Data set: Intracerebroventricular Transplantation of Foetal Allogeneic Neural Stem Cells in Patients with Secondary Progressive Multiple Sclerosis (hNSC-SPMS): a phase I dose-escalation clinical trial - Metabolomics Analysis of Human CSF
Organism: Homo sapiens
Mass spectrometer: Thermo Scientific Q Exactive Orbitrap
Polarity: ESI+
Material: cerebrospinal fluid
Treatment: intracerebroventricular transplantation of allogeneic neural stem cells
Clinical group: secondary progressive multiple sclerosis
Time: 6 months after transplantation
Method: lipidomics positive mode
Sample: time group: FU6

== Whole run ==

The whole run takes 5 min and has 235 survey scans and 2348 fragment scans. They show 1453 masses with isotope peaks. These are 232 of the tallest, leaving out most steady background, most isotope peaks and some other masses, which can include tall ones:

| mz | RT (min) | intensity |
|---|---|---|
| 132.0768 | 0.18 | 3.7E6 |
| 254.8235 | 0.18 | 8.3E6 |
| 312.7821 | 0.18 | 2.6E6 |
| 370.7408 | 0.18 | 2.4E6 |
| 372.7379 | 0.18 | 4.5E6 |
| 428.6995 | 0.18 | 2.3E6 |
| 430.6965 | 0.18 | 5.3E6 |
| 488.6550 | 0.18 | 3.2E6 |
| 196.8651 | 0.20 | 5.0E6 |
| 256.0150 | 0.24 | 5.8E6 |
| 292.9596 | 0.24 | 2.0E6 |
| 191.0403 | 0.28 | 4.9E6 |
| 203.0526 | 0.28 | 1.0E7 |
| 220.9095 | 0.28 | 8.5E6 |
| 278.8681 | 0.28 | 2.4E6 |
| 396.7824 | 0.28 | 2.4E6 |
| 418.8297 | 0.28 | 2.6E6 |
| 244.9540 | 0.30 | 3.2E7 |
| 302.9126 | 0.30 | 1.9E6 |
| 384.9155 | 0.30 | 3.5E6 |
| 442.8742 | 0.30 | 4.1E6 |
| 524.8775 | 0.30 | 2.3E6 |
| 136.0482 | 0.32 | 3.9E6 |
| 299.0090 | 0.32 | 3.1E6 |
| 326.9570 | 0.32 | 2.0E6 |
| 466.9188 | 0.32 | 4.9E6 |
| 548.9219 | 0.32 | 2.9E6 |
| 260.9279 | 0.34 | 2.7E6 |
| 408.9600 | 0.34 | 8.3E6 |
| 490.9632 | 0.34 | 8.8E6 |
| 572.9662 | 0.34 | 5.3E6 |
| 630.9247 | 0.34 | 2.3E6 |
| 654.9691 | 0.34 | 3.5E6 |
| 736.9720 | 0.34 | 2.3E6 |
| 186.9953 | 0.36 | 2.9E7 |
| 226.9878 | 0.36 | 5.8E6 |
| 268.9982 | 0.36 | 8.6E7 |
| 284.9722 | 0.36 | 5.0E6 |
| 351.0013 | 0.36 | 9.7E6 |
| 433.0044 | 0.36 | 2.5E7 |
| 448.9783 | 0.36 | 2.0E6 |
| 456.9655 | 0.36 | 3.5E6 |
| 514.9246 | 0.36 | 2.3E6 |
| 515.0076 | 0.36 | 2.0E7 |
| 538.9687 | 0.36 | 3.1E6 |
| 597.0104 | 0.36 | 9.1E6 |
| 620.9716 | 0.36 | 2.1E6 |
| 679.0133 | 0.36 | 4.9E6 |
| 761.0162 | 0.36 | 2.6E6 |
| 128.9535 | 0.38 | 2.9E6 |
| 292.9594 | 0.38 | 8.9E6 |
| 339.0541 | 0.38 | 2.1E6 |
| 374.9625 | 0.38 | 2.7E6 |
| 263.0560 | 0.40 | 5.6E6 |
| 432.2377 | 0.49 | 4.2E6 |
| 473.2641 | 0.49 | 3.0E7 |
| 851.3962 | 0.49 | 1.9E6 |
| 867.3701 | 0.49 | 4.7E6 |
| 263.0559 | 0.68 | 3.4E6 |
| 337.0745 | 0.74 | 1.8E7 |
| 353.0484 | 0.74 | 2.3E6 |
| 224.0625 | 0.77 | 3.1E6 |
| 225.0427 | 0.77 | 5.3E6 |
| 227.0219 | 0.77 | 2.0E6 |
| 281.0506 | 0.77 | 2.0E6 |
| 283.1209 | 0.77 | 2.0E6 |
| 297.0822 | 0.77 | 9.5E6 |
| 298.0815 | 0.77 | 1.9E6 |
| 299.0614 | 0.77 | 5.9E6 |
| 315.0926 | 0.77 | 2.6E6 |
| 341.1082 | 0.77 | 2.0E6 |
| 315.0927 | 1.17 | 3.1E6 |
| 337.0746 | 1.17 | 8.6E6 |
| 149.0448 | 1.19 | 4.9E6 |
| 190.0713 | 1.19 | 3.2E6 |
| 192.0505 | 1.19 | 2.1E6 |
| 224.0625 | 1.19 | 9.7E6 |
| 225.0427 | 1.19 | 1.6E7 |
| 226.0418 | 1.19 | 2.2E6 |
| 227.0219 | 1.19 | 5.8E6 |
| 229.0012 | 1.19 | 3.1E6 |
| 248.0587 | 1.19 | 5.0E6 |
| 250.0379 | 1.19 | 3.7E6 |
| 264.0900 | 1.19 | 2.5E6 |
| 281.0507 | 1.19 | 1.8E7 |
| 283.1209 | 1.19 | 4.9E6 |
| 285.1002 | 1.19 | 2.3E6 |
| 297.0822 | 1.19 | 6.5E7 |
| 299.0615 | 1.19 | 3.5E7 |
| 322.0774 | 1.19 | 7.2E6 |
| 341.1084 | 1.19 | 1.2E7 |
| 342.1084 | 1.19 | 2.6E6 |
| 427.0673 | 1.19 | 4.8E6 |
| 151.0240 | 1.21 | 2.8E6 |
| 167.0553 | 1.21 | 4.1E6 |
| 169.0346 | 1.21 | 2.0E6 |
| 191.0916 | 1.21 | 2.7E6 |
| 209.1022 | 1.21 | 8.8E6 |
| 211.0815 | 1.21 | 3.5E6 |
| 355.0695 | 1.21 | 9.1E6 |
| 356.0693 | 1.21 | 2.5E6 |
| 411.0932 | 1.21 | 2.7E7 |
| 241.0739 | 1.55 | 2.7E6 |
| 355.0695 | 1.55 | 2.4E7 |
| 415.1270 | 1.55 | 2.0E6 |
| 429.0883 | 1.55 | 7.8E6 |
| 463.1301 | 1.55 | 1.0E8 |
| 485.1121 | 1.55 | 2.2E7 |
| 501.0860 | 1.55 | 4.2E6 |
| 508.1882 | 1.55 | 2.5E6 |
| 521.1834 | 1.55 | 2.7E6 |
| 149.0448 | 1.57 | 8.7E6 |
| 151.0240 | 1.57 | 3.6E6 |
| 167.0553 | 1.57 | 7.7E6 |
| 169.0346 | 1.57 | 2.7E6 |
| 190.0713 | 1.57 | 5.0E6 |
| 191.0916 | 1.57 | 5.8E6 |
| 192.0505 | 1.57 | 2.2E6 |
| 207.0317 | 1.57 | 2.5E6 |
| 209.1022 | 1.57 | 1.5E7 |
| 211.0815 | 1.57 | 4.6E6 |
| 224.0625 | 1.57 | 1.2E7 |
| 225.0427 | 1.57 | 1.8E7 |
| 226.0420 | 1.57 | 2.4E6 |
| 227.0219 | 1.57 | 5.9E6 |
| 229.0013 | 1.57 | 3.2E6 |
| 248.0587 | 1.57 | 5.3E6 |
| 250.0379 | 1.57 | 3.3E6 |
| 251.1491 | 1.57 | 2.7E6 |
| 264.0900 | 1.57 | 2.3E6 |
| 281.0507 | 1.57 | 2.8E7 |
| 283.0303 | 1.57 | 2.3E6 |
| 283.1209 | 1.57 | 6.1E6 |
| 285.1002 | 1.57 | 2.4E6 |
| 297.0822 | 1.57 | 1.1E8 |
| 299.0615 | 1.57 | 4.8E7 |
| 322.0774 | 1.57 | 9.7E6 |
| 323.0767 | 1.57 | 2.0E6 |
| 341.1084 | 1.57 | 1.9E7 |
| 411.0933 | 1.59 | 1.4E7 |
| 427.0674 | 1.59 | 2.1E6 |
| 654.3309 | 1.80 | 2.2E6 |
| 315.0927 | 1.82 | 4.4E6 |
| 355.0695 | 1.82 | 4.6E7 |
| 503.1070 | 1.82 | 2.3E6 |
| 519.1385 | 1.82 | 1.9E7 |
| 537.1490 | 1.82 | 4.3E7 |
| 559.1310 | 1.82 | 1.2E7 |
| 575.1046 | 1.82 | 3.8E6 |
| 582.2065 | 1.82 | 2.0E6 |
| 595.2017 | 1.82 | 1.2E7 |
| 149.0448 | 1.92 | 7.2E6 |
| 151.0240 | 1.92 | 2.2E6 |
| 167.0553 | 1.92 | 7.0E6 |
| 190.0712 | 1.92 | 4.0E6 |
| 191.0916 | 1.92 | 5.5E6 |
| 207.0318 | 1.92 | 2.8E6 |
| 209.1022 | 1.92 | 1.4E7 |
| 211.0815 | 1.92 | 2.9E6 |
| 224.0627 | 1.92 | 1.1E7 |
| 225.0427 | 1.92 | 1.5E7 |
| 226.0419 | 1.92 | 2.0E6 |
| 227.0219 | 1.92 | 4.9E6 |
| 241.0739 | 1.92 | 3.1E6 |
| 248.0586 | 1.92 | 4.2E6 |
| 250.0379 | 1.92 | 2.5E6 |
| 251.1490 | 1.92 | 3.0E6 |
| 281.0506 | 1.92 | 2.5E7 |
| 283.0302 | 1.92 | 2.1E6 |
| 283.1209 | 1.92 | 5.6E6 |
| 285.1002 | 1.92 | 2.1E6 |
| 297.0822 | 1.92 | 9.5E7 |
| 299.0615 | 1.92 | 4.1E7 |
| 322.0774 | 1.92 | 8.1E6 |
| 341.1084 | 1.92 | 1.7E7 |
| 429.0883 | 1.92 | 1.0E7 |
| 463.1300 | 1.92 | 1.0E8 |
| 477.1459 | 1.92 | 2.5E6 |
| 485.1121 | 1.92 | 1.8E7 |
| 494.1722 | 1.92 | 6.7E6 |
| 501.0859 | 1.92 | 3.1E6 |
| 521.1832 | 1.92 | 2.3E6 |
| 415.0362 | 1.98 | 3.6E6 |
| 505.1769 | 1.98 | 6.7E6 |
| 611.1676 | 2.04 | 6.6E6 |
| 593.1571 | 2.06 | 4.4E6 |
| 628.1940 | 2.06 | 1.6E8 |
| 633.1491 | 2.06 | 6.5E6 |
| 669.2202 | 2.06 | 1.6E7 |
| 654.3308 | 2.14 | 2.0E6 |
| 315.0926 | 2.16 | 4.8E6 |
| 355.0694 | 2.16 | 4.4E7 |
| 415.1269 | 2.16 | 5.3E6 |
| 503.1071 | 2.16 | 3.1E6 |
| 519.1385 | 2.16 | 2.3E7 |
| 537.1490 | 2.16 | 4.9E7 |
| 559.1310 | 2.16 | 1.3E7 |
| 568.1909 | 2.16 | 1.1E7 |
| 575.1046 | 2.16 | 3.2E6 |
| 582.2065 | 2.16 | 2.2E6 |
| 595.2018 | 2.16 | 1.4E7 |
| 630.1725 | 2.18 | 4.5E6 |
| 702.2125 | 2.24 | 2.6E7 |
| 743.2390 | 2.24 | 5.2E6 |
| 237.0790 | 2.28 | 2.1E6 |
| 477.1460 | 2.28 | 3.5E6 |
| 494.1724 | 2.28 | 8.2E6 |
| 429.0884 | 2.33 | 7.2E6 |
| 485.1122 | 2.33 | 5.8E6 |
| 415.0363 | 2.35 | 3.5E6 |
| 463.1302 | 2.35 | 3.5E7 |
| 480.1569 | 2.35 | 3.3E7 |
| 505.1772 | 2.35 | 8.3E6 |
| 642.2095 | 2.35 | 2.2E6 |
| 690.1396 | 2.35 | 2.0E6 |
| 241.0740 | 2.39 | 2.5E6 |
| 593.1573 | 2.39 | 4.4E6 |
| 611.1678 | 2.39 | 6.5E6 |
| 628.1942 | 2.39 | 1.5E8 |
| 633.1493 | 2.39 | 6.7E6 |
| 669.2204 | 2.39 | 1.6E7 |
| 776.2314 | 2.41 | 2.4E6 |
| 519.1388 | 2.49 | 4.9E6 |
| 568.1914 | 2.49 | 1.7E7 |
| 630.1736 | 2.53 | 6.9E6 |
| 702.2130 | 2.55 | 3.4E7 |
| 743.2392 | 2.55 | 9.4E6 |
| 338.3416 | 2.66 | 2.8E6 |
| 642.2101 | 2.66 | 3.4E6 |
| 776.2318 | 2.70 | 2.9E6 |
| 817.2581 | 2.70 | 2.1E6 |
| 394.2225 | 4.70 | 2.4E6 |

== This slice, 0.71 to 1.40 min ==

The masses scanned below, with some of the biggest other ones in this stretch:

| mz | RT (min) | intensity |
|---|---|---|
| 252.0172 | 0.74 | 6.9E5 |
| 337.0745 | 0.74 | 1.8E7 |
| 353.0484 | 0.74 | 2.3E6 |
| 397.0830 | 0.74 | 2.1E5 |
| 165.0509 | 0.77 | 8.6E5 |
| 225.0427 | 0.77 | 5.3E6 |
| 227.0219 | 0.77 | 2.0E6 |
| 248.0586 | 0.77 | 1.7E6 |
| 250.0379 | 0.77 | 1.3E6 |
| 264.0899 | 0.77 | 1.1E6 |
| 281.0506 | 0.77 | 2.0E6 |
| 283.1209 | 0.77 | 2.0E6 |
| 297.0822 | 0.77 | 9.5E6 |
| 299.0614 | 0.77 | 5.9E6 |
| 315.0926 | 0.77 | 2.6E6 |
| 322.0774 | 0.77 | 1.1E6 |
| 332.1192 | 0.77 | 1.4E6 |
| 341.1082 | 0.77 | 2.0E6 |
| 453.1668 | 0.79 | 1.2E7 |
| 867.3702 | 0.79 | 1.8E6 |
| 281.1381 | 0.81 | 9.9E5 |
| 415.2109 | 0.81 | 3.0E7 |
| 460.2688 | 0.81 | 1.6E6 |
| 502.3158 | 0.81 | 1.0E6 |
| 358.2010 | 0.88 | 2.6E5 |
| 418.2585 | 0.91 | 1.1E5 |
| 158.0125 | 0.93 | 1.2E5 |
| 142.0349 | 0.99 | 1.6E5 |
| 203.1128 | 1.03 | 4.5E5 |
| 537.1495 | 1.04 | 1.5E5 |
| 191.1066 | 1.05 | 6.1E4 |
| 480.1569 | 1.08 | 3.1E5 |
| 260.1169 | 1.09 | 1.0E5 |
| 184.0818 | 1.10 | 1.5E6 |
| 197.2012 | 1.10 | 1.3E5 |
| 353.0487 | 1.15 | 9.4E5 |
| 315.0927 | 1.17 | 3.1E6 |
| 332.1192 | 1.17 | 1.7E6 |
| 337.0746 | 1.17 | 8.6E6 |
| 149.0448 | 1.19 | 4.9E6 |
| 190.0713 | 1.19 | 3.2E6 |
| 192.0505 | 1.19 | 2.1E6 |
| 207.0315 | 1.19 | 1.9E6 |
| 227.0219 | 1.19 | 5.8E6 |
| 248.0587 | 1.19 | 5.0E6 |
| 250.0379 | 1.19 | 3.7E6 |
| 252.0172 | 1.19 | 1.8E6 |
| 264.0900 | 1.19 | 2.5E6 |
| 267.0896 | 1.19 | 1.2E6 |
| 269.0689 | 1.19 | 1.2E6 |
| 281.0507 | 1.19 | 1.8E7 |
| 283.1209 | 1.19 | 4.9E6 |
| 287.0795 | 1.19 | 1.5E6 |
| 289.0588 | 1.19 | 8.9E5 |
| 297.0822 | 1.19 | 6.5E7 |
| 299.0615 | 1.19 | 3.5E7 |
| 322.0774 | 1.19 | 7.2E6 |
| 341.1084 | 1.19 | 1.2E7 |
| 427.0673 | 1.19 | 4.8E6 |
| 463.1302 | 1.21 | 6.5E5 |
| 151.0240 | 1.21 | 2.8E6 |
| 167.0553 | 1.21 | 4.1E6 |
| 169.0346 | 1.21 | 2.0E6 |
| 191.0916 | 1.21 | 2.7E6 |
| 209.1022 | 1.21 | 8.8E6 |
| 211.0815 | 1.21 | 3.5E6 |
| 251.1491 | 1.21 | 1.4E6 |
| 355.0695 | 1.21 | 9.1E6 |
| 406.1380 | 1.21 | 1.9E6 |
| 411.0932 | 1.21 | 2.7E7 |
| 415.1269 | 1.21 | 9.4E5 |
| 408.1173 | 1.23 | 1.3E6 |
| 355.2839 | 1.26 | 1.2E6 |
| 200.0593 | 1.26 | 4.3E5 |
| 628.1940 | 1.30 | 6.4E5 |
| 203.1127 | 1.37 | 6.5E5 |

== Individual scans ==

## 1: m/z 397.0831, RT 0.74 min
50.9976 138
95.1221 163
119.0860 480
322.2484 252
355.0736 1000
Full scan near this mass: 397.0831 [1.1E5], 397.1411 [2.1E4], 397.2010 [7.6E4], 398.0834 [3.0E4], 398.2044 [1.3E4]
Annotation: Reads as siloxane background ion. A better scan would help confirm this.

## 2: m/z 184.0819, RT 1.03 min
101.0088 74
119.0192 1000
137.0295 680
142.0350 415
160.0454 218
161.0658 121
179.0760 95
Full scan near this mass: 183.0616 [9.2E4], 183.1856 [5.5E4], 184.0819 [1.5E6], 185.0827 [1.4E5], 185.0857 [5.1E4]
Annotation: Likely magnesium adduct ion: MgC7H14NO3+.

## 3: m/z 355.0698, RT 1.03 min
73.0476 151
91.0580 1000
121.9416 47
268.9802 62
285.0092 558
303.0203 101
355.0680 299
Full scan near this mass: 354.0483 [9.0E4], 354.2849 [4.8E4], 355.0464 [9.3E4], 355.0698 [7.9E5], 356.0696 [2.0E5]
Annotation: Reads as siloxane background ion.

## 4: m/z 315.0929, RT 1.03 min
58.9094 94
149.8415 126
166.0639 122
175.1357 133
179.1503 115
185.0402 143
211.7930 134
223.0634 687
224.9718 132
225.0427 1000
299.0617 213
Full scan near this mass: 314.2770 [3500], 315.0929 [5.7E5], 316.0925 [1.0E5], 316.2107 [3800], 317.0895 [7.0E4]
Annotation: Reads as siloxane background ion.

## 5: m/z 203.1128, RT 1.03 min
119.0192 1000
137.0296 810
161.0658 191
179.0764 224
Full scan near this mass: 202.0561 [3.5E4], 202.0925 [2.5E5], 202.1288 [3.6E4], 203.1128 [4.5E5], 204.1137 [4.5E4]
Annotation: Likely magnesium adduct ion: MgC8H19O4+.

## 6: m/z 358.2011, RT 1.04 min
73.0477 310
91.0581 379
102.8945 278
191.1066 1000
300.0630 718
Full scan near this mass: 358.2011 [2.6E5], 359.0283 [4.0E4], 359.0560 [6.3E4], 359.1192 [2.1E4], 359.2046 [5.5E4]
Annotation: Ion formula C21H28NO4+; adduct and structure open. Some main peaks are unassigned, so the spectrum may be mixed.

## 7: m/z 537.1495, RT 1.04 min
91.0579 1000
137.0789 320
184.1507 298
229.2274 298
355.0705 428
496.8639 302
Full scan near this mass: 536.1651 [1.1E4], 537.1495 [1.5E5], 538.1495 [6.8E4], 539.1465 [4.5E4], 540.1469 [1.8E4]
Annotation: Reads as siloxane background ion. A better scan would help confirm this.

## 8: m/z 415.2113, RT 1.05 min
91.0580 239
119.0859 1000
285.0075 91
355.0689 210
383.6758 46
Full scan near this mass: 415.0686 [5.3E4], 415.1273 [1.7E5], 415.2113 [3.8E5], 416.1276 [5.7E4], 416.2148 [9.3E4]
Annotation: Tentatively Schizandrin, COc1cc2c(c(OC)c1OC)-c1c(cc(OC)c(OC)c1OC)CC(C)(O)C(C)C2 (C24H32O7, [M+H-H2O]+).
Possible structures (probability):
- Schizandrin, COc1cc2c(c(OC)c1OC)-c1c(cc(OC)c(OC)c1OC)CC(C)(O)C(C)C2 as [M+H-H2O]+ (0.53)
- Dimethyldibenzylidene sorbitol, Cc1ccc(C2OC3COC(c4ccc(C)c(C)c4)OC3C(C(O)CO)O2)cc1C as [M+H]+ (0.03)
- not listed (0.44)

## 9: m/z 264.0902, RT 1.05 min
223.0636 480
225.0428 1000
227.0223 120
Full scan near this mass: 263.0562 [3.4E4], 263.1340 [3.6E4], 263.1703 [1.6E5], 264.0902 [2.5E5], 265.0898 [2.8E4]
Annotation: Reads as siloxane background ion.

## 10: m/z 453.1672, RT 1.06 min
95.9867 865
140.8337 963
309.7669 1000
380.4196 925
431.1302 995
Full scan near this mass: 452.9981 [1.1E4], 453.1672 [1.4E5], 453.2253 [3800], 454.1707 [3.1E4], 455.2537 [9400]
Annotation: Tentative composition C24H30KO6+. Another ion of the same compound would help confirm this. Some main peaks are unassigned, so the spectrum may be mixed.

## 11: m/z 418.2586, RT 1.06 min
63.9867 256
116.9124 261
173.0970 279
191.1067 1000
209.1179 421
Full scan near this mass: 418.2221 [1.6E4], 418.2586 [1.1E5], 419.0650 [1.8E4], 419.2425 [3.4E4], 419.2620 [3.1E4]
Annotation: Assigned product ions: 209.1179 C12H17O3+, 191.1067 C12H15O2+. Tentative composition C24H36NO5+.
Possible structures for C24H32O5 [M+NH4]+ (probability):
- CC(=O)Oc1cc(C)c2c3c1C(C)CCC3C(CCC=C(C)C)C(OC(C)=O)O2 (0.28)
- not listed (0.72)

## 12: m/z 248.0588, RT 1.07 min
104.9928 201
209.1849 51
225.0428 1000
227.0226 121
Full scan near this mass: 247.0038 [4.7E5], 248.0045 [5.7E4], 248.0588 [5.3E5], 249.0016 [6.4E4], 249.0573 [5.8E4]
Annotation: Reads as siloxane background ion.

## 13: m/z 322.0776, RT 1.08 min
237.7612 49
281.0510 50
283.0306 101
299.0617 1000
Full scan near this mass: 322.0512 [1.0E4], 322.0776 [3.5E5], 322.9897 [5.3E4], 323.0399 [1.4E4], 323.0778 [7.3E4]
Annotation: Reads as siloxane background ion.

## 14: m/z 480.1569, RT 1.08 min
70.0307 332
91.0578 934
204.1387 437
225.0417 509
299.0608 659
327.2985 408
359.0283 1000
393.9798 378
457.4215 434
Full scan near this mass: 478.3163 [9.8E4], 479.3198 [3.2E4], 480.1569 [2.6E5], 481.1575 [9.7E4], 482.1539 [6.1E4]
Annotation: Reads as siloxane background ion.

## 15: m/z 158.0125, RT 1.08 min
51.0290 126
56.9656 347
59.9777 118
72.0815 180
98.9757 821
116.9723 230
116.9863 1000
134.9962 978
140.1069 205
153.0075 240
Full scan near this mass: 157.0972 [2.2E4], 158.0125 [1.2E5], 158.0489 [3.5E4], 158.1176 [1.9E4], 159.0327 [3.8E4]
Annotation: Reads as inorganic or metal-containing ion.

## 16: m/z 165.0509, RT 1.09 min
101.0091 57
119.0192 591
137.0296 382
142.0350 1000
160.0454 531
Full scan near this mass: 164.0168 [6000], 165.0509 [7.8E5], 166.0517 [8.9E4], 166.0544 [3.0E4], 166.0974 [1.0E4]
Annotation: Likely magnesium adduct ion: MgC6H9N2O2+.

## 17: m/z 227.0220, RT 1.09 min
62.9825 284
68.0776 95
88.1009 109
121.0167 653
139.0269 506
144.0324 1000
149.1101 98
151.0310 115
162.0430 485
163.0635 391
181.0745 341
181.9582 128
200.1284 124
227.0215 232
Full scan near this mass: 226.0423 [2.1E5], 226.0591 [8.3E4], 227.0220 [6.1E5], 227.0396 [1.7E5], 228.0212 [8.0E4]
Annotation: Reads as siloxane background ion. A better scan would help confirm this.

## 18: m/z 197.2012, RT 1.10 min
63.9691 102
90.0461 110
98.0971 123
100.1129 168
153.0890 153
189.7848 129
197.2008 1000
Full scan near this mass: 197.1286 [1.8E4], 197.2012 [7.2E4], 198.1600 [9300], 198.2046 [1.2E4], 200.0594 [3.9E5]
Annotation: Fragments: 100.1129 C6H14N+, 98.0971 C6H12N+. Tentative composition C12H25N2+.

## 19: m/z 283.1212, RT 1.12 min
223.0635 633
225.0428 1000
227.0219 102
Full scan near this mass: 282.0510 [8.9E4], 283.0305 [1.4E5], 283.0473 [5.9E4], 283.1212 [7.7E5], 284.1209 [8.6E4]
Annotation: Reads as siloxane background ion.

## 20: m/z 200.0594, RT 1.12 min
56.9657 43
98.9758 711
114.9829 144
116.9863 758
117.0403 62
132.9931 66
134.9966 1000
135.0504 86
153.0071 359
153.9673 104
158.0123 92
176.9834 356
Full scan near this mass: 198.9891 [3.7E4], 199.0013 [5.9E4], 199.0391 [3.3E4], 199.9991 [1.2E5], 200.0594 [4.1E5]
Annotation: Likely calcium adduct ion: CaC8H13N2Na+.

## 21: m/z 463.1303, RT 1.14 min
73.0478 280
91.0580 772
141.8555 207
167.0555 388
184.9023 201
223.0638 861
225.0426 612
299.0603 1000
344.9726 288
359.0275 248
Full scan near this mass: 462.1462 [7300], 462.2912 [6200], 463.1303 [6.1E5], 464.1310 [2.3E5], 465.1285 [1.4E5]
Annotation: Reads as siloxane background ion.

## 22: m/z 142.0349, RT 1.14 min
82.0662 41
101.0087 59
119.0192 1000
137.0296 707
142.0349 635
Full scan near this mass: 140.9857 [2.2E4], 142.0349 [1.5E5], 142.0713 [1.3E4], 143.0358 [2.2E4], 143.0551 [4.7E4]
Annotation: Likely magnesium adduct ion: MgC4H8NO3+.

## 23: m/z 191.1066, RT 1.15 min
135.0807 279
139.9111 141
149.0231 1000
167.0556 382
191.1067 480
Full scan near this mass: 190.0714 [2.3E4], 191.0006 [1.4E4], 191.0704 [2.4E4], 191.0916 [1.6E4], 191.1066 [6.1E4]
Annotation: Ion formula C12H15O2+; adduct and structure open. Another ion of the same compound would help confirm this. Some main peaks are unassigned, so the spectrum may be mixed. The spectrum may be mixed.

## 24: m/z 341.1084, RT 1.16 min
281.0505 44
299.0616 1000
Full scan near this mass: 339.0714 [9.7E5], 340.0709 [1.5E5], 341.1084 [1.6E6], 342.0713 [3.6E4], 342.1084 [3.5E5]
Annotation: Reads as siloxane background ion.

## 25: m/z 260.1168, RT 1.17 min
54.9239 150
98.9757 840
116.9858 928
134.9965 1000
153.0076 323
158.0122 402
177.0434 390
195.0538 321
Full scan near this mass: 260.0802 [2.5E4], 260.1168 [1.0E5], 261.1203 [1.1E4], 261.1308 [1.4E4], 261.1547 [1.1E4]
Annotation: Likely calcium adduct ion: CaC10H22NO4+.

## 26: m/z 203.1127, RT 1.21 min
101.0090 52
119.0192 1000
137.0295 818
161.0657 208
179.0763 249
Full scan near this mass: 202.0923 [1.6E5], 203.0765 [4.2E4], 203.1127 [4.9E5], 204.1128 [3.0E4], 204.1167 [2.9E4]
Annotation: Likely magnesium adduct ion: MgC8H19O4+.

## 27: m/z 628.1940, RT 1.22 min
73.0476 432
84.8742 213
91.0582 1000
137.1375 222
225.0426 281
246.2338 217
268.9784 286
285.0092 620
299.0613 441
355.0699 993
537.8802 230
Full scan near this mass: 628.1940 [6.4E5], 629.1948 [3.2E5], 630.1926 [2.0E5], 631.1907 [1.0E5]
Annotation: Reads as siloxane background ion.

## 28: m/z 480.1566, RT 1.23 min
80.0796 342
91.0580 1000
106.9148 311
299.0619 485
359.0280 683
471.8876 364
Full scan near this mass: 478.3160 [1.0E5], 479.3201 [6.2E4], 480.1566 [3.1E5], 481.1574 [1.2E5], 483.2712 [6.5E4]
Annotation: Reads as siloxane background ion.

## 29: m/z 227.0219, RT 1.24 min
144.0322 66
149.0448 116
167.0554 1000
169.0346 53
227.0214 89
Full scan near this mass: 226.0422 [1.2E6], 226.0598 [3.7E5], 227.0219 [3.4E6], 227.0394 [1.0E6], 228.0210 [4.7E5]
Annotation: Reads as siloxane background ion.

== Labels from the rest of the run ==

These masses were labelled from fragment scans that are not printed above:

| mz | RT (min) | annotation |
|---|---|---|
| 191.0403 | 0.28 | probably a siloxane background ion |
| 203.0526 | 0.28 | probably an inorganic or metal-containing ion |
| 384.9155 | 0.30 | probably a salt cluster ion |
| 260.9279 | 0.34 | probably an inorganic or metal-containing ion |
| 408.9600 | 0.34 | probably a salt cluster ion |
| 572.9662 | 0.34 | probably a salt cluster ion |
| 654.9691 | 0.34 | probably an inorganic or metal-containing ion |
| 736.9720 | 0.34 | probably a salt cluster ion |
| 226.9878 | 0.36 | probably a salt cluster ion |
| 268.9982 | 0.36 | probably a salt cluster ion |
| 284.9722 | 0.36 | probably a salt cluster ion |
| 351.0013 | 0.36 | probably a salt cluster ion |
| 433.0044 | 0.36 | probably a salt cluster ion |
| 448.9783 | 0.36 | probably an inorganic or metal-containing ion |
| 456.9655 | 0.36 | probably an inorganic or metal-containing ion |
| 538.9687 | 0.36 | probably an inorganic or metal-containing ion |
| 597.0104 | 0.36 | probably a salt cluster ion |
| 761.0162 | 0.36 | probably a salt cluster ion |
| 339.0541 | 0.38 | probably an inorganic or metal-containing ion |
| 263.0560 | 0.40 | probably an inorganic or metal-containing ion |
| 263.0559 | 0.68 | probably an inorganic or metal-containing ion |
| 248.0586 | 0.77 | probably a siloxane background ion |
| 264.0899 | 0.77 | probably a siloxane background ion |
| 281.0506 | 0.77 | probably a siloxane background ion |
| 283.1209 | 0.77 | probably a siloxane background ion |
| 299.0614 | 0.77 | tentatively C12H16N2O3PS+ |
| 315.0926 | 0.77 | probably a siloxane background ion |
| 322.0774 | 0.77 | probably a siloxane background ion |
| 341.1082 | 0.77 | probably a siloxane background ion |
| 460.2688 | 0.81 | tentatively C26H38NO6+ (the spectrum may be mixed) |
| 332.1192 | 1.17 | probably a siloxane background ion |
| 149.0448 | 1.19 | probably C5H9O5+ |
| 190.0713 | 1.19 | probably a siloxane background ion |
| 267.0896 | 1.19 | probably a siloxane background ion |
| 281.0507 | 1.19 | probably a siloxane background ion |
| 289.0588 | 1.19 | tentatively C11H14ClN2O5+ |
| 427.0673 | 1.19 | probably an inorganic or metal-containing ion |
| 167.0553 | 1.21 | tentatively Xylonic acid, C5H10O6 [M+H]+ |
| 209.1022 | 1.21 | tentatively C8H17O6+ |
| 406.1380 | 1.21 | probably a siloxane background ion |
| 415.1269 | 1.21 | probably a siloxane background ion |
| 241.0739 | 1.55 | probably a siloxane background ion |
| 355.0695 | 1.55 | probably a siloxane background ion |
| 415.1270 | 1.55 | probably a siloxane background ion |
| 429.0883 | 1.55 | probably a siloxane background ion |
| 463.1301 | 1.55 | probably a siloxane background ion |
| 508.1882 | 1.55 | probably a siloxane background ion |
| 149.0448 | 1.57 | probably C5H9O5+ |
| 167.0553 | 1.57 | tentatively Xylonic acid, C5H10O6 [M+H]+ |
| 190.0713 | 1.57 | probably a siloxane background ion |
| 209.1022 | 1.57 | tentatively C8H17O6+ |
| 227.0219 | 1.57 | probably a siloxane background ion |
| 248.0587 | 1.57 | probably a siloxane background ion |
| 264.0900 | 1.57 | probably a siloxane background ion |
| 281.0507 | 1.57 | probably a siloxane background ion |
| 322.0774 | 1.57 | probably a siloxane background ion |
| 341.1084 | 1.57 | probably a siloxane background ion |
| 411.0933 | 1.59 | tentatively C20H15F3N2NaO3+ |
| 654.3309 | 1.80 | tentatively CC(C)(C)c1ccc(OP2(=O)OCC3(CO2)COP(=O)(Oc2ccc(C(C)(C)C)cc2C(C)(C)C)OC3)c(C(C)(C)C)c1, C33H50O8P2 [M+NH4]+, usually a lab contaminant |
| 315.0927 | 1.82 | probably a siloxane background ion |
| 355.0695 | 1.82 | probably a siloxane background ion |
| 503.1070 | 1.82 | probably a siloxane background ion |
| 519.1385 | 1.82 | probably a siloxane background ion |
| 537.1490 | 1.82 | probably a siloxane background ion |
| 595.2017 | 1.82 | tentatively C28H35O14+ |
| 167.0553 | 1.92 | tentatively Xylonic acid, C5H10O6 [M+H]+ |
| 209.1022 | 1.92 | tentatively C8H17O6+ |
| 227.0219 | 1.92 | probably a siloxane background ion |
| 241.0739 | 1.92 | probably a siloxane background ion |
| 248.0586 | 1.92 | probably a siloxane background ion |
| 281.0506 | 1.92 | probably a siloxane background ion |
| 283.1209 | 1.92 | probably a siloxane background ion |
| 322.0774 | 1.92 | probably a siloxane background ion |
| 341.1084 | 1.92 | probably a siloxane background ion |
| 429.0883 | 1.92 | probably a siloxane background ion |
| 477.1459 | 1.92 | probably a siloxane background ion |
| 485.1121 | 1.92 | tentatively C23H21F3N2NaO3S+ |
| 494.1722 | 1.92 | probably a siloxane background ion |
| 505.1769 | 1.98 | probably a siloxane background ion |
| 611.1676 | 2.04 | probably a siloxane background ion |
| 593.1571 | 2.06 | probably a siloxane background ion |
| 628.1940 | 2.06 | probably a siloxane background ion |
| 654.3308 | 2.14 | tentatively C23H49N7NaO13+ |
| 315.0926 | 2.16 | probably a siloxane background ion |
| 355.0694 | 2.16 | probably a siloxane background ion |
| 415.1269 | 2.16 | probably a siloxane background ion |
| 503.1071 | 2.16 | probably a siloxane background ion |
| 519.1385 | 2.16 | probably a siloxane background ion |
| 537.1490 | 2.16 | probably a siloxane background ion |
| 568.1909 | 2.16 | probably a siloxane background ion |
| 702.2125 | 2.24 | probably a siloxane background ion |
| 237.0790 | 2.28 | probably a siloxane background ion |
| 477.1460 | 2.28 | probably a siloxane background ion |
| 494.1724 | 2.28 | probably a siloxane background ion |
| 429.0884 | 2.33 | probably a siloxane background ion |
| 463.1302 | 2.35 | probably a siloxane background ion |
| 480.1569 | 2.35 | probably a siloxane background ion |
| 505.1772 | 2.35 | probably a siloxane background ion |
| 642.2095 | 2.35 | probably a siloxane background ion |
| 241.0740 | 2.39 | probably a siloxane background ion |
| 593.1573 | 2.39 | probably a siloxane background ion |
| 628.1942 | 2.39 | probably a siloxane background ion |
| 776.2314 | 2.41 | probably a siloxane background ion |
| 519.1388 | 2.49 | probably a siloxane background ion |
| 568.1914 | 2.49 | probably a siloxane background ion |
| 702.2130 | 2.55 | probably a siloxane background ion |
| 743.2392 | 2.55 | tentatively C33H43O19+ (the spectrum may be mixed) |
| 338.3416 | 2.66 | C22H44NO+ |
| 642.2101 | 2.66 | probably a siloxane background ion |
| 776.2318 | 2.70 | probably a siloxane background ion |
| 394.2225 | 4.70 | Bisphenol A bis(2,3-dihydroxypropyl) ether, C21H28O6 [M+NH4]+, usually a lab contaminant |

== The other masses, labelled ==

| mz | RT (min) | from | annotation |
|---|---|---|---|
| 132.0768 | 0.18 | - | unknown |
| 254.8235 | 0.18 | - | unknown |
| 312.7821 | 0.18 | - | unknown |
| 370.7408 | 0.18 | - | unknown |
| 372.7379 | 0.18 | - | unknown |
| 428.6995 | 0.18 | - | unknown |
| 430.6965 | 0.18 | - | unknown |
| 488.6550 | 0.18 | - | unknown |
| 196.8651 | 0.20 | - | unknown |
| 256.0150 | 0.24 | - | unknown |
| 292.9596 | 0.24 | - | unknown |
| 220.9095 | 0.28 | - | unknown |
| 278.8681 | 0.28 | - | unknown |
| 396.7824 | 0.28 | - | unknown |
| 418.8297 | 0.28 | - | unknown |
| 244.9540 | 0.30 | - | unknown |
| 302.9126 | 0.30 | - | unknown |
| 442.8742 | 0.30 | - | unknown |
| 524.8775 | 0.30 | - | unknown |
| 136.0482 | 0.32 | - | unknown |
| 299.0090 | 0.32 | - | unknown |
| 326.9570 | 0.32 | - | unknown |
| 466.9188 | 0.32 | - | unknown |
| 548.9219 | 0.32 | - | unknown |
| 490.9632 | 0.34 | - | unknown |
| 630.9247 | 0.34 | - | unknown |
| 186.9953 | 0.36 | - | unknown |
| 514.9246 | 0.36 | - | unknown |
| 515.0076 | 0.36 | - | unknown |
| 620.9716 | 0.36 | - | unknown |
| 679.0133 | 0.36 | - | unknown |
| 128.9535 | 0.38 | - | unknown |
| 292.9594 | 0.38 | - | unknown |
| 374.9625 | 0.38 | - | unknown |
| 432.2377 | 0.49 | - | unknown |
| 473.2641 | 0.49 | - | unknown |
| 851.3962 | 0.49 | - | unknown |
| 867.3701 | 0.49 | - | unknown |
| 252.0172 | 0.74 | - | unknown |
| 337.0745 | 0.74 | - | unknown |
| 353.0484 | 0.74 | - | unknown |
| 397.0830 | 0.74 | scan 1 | probably a siloxane background ion |
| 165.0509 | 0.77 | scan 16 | probably a magnesium adduct ion |
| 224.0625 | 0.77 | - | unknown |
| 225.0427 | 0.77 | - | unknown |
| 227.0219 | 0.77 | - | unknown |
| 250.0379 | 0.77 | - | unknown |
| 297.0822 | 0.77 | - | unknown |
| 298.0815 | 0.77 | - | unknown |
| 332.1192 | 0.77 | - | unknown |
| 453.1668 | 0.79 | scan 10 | tentatively C24H30KO6+ (the spectrum may be mixed), which with 867.3702 fits [M+K]+ of C24H30O6 |
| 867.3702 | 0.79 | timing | probably [2M+K]+ of the molecule that gives 453.1668 (tentatively C24H30O6) |
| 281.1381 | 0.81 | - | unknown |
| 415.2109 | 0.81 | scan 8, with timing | tentatively Schizandrin, C24H32O7 [M+H-H2O]+, though it may just be [M+H]+ of the molecule that gives 453.1668 (tentatively C24H30O6) |
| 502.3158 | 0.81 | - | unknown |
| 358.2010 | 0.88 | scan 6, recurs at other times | probably C21H28NO4+ (the spectrum may be mixed) (perhaps background, or a peak's tail) |
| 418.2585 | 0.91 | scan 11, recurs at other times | tentatively C24H36NO5+ (perhaps background, or a peak's tail) |
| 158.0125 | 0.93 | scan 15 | probably an inorganic or metal-containing ion |
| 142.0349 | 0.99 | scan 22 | probably a magnesium adduct ion |
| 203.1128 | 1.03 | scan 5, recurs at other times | probably a magnesium adduct ion (perhaps background, or a peak's tail) |
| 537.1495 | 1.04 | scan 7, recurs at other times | probably a siloxane background ion (perhaps background, or a peak's tail) |
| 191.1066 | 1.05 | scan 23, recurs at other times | probably C12H15O2+ (the spectrum may be mixed) (perhaps background, or a peak's tail) |
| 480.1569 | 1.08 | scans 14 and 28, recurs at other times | probably a siloxane background ion (perhaps background, or a peak's tail) |
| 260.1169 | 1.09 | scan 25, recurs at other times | probably a calcium adduct ion (perhaps background, or a peak's tail) |
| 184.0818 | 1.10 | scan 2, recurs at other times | probably a magnesium adduct ion (perhaps background, or a peak's tail) |
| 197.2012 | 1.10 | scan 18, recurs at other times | tentatively C12H25N2+ (perhaps background, or a peak's tail) |
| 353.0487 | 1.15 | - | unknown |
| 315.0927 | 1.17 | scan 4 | probably a siloxane background ion |
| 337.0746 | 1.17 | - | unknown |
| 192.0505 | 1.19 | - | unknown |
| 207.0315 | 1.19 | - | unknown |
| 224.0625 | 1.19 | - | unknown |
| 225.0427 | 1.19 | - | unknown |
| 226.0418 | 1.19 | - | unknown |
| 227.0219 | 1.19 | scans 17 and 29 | probably a siloxane background ion |
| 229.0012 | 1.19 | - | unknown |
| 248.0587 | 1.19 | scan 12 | probably a siloxane background ion |
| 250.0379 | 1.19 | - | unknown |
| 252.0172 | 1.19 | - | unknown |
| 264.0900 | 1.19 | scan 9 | probably a siloxane background ion |
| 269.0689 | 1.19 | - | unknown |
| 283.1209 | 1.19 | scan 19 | probably a siloxane background ion |
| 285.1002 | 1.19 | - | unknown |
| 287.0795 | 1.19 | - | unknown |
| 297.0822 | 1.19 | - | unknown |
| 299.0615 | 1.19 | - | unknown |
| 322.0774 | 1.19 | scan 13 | probably a siloxane background ion |
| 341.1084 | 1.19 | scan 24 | probably a siloxane background ion |
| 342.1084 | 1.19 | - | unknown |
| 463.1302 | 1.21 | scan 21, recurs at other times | probably a siloxane background ion (perhaps background, or a peak's tail) |
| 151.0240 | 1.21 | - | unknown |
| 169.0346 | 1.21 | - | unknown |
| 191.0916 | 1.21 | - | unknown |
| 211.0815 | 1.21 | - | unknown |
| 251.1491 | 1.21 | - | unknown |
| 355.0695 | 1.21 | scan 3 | probably a siloxane background ion |
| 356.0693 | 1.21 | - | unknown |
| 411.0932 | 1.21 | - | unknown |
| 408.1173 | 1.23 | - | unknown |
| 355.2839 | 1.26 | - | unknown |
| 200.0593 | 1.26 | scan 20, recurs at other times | probably a calcium adduct ion (perhaps background, or a peak's tail) |
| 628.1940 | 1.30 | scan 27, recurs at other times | probably a siloxane background ion (perhaps background, or a peak's tail) |
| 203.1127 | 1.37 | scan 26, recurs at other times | probably a magnesium adduct ion (perhaps background, or a peak's tail) |
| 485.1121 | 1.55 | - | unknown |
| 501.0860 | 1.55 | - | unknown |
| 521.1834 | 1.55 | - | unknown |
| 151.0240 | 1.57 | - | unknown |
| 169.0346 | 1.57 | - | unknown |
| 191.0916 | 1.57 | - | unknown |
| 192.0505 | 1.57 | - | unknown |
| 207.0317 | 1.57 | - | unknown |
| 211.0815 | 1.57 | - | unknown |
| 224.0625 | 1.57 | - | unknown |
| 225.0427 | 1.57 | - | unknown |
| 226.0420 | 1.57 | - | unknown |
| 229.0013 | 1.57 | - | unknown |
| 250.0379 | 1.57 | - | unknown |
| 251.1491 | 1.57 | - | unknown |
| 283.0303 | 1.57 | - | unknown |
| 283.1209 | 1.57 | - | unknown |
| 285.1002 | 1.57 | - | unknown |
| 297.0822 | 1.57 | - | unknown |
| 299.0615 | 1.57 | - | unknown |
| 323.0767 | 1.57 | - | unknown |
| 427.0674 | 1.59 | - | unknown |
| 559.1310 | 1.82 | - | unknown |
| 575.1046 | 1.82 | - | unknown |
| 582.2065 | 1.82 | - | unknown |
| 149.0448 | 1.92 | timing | probably [M+H-H2O]+ of the molecule that gives 167.0553 (tentatively Xylonic acid) |
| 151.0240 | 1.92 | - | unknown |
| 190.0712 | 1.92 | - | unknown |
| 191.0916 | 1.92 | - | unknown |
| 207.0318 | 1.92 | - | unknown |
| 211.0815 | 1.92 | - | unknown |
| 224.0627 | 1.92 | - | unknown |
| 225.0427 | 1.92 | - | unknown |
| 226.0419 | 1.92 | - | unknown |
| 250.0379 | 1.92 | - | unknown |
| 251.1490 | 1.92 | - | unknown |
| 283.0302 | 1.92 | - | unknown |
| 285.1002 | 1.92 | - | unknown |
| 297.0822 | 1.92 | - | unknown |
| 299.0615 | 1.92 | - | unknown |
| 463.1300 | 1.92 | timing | probably [M+H]+ of the molecule that gives 485.1121 (tentatively C23H21F3N2O3S) |
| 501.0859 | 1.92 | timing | probably [M+K]+ of the molecule that gives 485.1121 (tentatively C23H21F3N2O3S) |
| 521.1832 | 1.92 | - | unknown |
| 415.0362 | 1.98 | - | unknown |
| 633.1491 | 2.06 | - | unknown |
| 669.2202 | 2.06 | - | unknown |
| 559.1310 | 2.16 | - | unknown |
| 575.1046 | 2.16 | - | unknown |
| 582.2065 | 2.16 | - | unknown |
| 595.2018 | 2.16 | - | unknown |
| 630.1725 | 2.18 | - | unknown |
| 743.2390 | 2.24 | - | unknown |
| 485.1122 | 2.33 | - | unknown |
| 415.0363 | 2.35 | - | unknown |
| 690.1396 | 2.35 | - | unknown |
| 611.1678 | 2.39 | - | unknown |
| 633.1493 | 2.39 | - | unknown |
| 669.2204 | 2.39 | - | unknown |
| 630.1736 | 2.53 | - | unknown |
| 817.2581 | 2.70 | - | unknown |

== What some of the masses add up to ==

- At 0.79 min, 2 masses probably come from one molecule, C24H30O6: 453.1668 [M+K]+ and 867.3702 [2M+K]+.
- At 1.92 min, 2 masses probably come from one molecule, tentatively Xylonic acid (C5H10O6): 167.0553 [M+H]+ and 149.0448 [M+H-H2O]+.
- At 1.92 min, 3 masses probably come from one molecule, C23H21F3N2O3S: 485.1121 [M+Na]+, 463.1300 [M+H]+ and 501.0859 [M+K]+.